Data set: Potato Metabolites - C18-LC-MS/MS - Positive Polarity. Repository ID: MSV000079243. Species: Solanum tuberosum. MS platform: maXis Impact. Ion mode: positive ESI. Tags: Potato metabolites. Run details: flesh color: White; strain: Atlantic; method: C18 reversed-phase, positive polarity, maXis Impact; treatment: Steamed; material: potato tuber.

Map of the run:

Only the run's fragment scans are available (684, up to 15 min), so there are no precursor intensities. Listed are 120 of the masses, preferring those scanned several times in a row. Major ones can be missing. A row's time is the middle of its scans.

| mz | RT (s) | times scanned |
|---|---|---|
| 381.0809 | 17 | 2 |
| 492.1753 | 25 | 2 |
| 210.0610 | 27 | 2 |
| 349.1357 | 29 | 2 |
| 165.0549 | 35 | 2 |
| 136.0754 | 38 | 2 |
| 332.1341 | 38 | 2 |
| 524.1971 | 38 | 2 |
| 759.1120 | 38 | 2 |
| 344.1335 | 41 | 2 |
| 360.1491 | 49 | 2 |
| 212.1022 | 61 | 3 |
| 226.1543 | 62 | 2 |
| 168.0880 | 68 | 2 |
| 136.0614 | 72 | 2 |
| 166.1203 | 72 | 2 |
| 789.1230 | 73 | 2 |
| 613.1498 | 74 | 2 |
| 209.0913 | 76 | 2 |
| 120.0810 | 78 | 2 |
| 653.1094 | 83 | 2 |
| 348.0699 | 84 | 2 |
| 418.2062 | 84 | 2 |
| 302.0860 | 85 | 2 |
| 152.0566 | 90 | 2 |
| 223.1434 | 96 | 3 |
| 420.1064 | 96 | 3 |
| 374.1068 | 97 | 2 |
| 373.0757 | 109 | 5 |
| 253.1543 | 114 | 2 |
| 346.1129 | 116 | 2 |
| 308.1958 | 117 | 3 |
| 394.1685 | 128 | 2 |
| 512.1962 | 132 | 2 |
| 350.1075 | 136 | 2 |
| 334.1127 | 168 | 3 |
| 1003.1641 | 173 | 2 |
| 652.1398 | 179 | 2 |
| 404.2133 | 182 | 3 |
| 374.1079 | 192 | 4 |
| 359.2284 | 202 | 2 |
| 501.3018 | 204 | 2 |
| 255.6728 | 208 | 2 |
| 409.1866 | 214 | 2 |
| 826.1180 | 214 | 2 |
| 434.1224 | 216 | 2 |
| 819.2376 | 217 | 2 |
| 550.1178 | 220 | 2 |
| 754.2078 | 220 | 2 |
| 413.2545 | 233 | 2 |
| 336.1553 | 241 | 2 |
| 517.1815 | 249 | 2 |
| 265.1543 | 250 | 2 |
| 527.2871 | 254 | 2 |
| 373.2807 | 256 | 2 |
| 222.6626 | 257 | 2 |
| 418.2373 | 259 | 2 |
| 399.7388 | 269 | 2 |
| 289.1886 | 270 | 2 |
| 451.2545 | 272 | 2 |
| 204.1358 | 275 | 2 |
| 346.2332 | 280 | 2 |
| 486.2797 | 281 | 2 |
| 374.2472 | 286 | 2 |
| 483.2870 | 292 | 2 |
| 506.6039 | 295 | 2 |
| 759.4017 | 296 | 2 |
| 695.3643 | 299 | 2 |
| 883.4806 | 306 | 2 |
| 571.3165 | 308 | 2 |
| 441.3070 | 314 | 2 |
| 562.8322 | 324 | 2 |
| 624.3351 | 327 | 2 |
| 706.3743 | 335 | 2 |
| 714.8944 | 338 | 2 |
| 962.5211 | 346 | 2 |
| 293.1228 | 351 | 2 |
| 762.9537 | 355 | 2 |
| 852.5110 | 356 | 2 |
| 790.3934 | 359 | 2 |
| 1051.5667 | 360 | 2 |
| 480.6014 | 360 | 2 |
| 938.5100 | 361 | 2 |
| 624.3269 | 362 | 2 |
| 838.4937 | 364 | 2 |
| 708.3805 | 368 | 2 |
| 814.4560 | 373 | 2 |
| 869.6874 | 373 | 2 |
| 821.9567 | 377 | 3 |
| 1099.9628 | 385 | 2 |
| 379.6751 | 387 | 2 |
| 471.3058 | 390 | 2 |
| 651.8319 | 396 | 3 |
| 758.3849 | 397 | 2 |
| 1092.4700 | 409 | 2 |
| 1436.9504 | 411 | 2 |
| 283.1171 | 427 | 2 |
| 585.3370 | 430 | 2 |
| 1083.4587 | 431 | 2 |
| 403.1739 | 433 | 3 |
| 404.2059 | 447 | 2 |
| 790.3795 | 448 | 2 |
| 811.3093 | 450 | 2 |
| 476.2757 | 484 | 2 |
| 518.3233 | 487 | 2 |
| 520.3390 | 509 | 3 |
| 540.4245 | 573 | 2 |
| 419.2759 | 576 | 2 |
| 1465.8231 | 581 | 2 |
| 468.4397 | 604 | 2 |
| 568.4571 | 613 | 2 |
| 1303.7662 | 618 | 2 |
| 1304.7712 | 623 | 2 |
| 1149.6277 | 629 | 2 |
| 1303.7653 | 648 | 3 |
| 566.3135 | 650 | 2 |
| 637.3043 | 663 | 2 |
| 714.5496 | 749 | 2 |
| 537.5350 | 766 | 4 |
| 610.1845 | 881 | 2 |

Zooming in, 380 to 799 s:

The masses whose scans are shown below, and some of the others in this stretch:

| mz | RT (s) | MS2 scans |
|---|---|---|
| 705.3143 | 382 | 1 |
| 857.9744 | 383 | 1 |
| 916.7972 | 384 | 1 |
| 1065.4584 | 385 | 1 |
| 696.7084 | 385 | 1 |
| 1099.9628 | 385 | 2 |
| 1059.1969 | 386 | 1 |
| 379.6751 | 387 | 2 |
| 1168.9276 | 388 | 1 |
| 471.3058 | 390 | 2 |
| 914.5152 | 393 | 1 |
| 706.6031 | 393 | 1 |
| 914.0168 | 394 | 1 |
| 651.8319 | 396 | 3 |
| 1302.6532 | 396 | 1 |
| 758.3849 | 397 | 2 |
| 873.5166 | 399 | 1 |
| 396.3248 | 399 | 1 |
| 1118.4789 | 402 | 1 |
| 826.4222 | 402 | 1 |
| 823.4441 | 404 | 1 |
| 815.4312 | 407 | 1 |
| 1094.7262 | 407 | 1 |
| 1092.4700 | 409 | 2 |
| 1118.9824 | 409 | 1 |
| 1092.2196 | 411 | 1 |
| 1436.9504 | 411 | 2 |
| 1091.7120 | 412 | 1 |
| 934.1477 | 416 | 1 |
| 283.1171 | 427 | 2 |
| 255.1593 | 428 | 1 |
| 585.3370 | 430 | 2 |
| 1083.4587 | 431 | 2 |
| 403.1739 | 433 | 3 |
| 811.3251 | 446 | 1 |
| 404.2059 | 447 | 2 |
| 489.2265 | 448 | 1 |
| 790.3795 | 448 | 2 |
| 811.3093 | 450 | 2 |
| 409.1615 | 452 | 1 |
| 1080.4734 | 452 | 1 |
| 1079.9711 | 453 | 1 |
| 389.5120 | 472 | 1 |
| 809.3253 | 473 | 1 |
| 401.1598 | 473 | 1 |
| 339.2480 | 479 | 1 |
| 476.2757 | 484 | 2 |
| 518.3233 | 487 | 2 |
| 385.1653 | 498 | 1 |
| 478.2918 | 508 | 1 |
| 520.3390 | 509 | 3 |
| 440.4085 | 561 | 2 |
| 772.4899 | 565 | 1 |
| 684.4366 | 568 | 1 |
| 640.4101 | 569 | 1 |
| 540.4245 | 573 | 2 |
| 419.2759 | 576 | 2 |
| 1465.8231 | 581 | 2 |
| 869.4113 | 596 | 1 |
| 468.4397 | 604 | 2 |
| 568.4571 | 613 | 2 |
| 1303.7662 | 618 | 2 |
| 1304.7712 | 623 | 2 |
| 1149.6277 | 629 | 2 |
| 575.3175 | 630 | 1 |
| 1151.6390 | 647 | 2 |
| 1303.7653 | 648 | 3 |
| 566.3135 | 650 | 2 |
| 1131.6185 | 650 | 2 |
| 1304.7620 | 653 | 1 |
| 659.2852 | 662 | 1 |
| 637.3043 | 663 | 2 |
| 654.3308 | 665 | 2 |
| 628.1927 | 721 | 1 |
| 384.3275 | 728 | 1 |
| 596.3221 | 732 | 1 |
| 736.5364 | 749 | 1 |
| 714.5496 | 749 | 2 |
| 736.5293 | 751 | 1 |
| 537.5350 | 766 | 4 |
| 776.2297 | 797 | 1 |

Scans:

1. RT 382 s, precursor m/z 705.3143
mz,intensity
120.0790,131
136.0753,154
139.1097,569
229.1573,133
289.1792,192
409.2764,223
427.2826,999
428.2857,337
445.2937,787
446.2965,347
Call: No annotation.

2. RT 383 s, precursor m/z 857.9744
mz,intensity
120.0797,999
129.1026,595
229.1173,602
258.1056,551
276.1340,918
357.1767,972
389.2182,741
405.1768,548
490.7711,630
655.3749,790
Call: Unassigned.

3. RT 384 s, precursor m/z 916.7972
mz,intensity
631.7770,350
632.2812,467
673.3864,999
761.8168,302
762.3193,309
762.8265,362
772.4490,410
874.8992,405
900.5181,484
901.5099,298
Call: Not annotated.

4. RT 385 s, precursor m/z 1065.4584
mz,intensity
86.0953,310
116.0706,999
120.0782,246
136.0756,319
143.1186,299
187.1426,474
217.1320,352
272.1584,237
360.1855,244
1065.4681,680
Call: Small ions: 143.1186 C7H15N2O+, 116.0706 C5H10NO2+, 86.0953 C5H12N+.

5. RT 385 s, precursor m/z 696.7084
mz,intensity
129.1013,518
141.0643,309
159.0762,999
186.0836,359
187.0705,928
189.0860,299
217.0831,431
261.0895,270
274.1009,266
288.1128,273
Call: Unassigned.

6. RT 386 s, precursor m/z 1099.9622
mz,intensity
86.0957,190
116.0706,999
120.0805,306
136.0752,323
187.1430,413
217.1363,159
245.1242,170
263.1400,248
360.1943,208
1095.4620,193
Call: Small ions: 116.0706 C5H10NO2+, 86.0957 C5H12N+.

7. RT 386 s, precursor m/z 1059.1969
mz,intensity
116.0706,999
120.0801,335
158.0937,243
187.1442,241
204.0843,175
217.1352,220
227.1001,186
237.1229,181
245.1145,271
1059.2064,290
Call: Small ions: 116.0706 C5H10NO2+.

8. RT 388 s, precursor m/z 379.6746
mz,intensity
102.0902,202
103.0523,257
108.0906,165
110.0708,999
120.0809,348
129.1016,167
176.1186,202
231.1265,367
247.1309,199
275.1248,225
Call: Not annotated.

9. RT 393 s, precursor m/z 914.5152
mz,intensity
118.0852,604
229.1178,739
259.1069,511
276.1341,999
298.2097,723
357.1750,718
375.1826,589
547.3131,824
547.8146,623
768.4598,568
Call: Precursor loses C6H10O4 to 768.4598. Small ions: 118.0852 C5H12NO2+.

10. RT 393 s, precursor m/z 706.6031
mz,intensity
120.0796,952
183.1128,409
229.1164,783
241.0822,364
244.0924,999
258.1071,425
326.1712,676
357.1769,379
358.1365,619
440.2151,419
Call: No confident match or formula.

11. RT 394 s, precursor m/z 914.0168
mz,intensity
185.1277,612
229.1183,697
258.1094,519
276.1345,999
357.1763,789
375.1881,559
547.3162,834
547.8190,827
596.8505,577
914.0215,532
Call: Unknown.

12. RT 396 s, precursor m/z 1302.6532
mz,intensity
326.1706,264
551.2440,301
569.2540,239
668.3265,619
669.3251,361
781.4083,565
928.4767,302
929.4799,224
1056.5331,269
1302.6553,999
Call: No annotation.

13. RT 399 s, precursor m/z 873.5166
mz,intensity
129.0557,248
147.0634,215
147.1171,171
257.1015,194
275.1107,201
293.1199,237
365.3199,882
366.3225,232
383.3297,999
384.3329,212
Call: Ion formula probably C45H77O16+. Confidence 0.81. Likely class: Steroids and steroid derivatives.
Assigned peaks:
  147.1171 = C11H15+
  257.1015 = C12H17O6+
  275.1107 = C12H19O7+
  293.1199 = C12H21O8+
  365.3199 = C27H41+
  383.3297 = C27H43O+

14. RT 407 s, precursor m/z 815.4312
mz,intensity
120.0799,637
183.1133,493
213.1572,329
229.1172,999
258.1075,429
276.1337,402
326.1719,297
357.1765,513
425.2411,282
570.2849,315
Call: No confident match or formula.

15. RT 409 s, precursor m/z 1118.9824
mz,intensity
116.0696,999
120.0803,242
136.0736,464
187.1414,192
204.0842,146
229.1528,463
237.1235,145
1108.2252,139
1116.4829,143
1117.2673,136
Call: Small ions: 116.0696 C5H10NO2+.

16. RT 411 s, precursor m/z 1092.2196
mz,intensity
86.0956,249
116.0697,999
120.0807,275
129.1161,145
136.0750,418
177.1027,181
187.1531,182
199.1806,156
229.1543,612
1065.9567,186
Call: Small ions: 116.0697 C5H10NO2+, 86.0956 C5H12N+.

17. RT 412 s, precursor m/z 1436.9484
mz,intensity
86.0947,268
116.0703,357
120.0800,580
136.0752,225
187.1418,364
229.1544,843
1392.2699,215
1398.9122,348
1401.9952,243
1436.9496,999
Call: Small ions: 116.0703 C5H10NO2+.

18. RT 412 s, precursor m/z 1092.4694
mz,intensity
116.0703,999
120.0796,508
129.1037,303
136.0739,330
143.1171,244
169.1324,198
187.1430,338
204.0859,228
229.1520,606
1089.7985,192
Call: Small ions: 116.0703 C5H10NO2+.

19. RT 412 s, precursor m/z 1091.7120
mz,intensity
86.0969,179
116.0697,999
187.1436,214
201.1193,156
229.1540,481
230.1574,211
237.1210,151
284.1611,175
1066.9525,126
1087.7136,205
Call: Small ions: 116.0697 C5H10NO2+, 86.0969 C5H12N+.

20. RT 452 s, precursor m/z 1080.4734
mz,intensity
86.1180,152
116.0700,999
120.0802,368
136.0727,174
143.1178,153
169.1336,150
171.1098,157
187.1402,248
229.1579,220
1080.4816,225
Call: Small ions: 116.0700 C5H10NO2+.

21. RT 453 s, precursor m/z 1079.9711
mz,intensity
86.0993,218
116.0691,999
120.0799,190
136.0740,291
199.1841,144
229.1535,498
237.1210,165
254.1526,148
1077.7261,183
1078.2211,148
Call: Small ions: 116.0691 C5H10NO2+.

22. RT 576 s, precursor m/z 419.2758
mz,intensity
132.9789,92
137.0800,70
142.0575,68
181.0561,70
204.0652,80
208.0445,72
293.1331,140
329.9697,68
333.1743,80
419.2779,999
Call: Ion formula probably C23H40NaO5+. Another ion of the same compound would help confirm this.

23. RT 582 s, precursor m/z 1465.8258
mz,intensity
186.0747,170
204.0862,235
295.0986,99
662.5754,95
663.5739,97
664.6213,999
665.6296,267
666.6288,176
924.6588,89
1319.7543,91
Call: Ion formula probably C72H125N2O26S+. Some main peaks are unassigned, so the spectrum may be mixed.

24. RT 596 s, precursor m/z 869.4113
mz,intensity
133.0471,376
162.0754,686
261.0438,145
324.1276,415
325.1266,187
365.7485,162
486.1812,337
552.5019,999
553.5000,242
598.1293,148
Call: Unknown.

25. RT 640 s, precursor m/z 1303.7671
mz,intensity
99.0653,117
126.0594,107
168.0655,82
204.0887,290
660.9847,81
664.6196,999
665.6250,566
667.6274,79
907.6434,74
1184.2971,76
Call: Small ions: 99.0653 C3H7N4+.

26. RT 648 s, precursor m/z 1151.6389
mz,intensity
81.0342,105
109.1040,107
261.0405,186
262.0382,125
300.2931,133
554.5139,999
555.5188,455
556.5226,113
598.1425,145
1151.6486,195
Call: Small ions: 81.0342 C5H5O+.

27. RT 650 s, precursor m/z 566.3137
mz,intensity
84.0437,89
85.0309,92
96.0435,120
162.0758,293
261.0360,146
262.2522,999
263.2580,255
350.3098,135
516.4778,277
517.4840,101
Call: Small ions: 84.0437 C4H6NO+.

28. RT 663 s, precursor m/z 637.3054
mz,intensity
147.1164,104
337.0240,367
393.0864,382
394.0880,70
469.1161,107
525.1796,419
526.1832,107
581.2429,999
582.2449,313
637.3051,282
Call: Ion formula probably C33H51O8P2+. Confidence 0.58.
Assigned peaks:
  147.1164 = C11H15+
  393.0864 = C15H23O8P2+
  469.1161 = C21H27O8P2+
  525.1796 = C25H35O8P2+
  581.2429 = C29H43O8P2+ (loss of C4H8)
  637.3051 = C33H51O8P2+ precursor
Chance of each structure for C33H50O8P2 [M+H]+:
  CC(C)(C)c1ccc(OP2(=O)OCC3(CO2)COP(=O)(Oc2ccc(C(C)(C)C)cc2C(C)(C)C)OC3)c(C(C)(C)C)c1, p=47%
  other, p=53%

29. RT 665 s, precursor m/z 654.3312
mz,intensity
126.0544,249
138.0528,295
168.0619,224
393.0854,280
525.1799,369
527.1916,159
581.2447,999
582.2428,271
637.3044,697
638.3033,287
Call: Ion formula probably C33H54NO8P2+. This spectrum alone may not be enough to confirm it. Confidence 0.63.
Assigned peaks:
  393.0854 = C15H23O8P2+
  525.1799 = C25H35O8P2+
  527.1916 = C25H37O8P2+
  581.2447 = C29H43O8P2+ (loss of C4H11N)
  637.3044 = C33H51O8P2+ (loss of NH3)
  638.3033 = C32H50NO8P2+ (loss of CH4)

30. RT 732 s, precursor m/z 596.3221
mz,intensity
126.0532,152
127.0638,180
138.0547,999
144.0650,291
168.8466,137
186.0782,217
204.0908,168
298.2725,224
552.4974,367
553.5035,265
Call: Small ions: 144.0650 C6H10NO3+.

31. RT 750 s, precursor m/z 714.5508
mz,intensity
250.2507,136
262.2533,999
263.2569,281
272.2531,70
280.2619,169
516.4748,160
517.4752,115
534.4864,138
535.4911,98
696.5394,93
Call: Tentatively the lipid HexCer 34:2;O3 (C40H75NO9, [M+H]+). Confidence 0.51.
Assigned peaks:
  250.2507 = C17H32N+
  262.2533 = C18H32N+
  280.2619 = C18H34NO+
  516.4748 = C34H62NO2+
  517.4752 = C38H61+
  534.4864 = C34H64NO3+
  696.5394 = C40H74NO8+ (loss of H2O)

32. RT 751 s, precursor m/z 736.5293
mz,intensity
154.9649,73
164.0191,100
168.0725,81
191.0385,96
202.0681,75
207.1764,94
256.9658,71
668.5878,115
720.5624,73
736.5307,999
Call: Elutes with scan 31, and the two masses fit one molecule, C40H75NO9, as [M+H]+ there and [M+Na]+ here. The ion is then C40H75NNaO9+.

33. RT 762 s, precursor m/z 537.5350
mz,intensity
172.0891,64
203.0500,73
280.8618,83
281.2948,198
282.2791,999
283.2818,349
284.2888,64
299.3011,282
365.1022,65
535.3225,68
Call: Tentatively N-[2-(hexadecanoylamino)ethyl]hexadecanamide, CCCCCCCCCCCCCCCC(=O)NCCNC(=O)CCCCCCCCCCCCCCC or a related isomer (C34H68N2O2, [M+H]+). Confidence 0.68. Likely class: Fatty Acyls.
Assigned peaks:
  281.2948 = C18H37N2+
  282.2791 = C18H36NO+

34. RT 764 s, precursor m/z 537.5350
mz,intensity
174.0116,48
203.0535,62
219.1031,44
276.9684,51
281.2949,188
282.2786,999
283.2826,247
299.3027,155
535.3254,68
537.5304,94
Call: Ion C34H69N2O2+, likely [M+H]+ of C34H68N2O2; structure open. This scan alone may not settle the call. Confidence 0.73.
Assigned peaks:
  281.2949 = C18H37N2+
  282.2786 = C18H36NO+
  299.3027 = C18H39N2O+
  537.5304 = C34H69N2O2+ precursor
Chance of each structure for C34H68N2O2 [M+H]+:
  N-[2-(hexadecanoylamino)ethyl]hexadecanamide, CCCCCCCCCCCCCCCC(=O)NCCNC(=O)CCCCCCCCCCCCCCC, p=18%
  2-hexyl-N-[2-(2-hexyldecanoylamino)ethyl]decanamide, CCCCCCCCC(CCCCCC)C(=O)NCCNC(=O)C(CCCCCC)CCCCCCCC, p=3%
  other, p=79%

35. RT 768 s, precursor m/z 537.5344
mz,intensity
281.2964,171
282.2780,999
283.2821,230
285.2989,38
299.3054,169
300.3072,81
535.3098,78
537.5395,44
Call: Ion C34H69N2O2+, likely [M+H]+ of C34H68N2O2; structure open. This scan alone may not settle the call. Confidence 0.71.
Assigned peaks:
  281.2964 = C18H37N2+
  282.2780 = C18H36NO+
  299.3054 = C18H39N2O+
  537.5395 = C34H69N2O2+ precursor
Chance of each structure for C34H68N2O2 [M+H]+:
  N-[2-(hexadecanoylamino)ethyl]hexadecanamide, CCCCCCCCCCCCCCCC(=O)NCCNC(=O)CCCCCCCCCCCCCCC, p=16%
  other, p=84%

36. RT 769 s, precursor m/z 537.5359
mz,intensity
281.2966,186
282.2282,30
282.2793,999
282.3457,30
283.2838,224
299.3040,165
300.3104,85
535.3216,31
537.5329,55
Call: Tentatively N-[2-(hexadecanoylamino)ethyl]hexadecanamide, CCCCCCCCCCCCCCCC(=O)NCCNC(=O)CCCCCCCCCCCCCCC or a related isomer (C34H68N2O2, [M+H]+). Confidence 0.65. Likely class: Fatty Acyls.
Assigned peaks:
  282.2793 = C18H36NO+
  299.3040 = C18H39N2O+
  537.5329 = C34H69N2O2+ precursor

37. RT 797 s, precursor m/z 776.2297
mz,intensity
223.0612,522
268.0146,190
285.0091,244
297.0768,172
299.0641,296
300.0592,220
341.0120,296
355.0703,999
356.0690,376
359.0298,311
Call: Reads as siloxane background ion. Confidence 0.95.

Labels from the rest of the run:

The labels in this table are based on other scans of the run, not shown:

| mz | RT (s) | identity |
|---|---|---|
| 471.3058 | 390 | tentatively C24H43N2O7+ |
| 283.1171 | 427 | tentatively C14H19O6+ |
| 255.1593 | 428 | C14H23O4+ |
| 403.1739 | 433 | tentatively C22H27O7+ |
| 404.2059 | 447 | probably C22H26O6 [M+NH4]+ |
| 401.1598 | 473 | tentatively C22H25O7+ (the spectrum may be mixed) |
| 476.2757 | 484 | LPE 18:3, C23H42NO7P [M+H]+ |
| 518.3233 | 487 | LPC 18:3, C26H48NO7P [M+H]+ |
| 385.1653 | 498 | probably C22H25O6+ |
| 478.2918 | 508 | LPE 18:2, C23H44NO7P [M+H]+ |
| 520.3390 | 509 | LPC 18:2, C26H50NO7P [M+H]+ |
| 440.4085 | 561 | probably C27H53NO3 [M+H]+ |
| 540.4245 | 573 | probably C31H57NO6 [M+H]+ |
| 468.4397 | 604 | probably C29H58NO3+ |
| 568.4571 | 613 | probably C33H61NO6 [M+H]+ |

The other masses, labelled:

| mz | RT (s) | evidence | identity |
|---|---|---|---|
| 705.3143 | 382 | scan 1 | unknown |
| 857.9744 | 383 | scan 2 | unknown |
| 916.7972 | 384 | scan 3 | unknown |
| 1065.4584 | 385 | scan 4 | unknown |
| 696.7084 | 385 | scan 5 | unknown |
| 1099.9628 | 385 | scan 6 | unknown |
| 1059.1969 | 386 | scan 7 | unknown |
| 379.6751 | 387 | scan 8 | unknown |
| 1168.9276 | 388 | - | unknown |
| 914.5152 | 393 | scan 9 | unknown |
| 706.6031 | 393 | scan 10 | unknown |
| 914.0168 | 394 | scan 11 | unknown |
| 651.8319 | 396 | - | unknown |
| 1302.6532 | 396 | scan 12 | unknown |
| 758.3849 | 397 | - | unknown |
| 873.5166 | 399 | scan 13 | tentatively C45H77O16+ |
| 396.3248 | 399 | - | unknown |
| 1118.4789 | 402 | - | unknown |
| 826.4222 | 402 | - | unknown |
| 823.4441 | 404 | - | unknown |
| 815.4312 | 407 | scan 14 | unknown |
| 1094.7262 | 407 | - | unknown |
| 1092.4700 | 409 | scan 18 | unknown |
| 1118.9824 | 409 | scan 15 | unknown |
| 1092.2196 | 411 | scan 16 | unknown |
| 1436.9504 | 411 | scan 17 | unknown |
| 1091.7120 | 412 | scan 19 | unknown |
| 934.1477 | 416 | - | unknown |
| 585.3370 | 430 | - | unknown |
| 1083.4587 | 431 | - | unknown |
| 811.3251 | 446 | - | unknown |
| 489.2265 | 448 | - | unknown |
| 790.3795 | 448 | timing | probably [2M+NH4]+ of the molecule that gives 404.2059 (C22H26O6) |
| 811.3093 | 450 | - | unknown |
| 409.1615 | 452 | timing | probably [M+Na]+ of the molecule that gives 404.2059 (C22H26O6) |
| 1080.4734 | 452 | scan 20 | unknown |
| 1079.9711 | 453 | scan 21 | unknown |
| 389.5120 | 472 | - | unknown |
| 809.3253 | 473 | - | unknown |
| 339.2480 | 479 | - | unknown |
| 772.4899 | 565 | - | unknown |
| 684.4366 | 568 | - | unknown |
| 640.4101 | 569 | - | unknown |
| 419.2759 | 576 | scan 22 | tentatively C23H40NaO5+ |
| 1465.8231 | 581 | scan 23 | tentatively C72H125N2O26S+ (the spectrum may be mixed) |
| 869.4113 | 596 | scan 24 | unknown |
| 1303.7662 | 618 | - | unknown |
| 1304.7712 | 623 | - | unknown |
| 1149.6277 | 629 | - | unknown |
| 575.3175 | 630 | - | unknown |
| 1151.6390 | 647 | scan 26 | unknown |
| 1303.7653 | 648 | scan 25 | unknown |
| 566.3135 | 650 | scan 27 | unknown |
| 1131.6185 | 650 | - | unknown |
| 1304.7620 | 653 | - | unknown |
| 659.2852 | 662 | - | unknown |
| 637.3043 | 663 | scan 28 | tentatively C33H51O8P2+ |
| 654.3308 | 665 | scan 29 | tentatively C33H54NO8P2+ |
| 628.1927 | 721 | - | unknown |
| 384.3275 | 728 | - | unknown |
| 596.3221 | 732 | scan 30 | unknown |
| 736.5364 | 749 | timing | probably [M+Na]+ of the molecule that gives 714.5496 (tentatively HexCer 34:2;O3) |
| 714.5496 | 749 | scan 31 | tentatively HexCer 34:2;O3, C40H75NO9 [M+H]+ |
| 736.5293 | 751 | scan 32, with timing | probably [M+Na]+ of the molecule that gives 714.5496 (tentatively HexCer 34:2;O3) |
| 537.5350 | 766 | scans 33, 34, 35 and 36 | tentatively N-[2-(hexadecanoylamino)ethyl]hexadecanamide or an isomer, C34H68N2O2 [M+H]+, usually a lab contaminant |
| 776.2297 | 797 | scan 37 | probably a siloxane background ion |

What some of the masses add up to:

- At 447 s, 3 masses probably come from one molecule, C22H26O6: 404.2059 [M+NH4]+, 409.1615 [M+Na]+ and 790.3795 [2M+NH4]+.
- At 749 s, 3 masses probably come from one molecule, tentatively HexCer 34:2;O3 (C40H75NO9): 714.5496 [M+H]+, 736.5293 [M+Na]+ and 736.5364 [M+Na]+.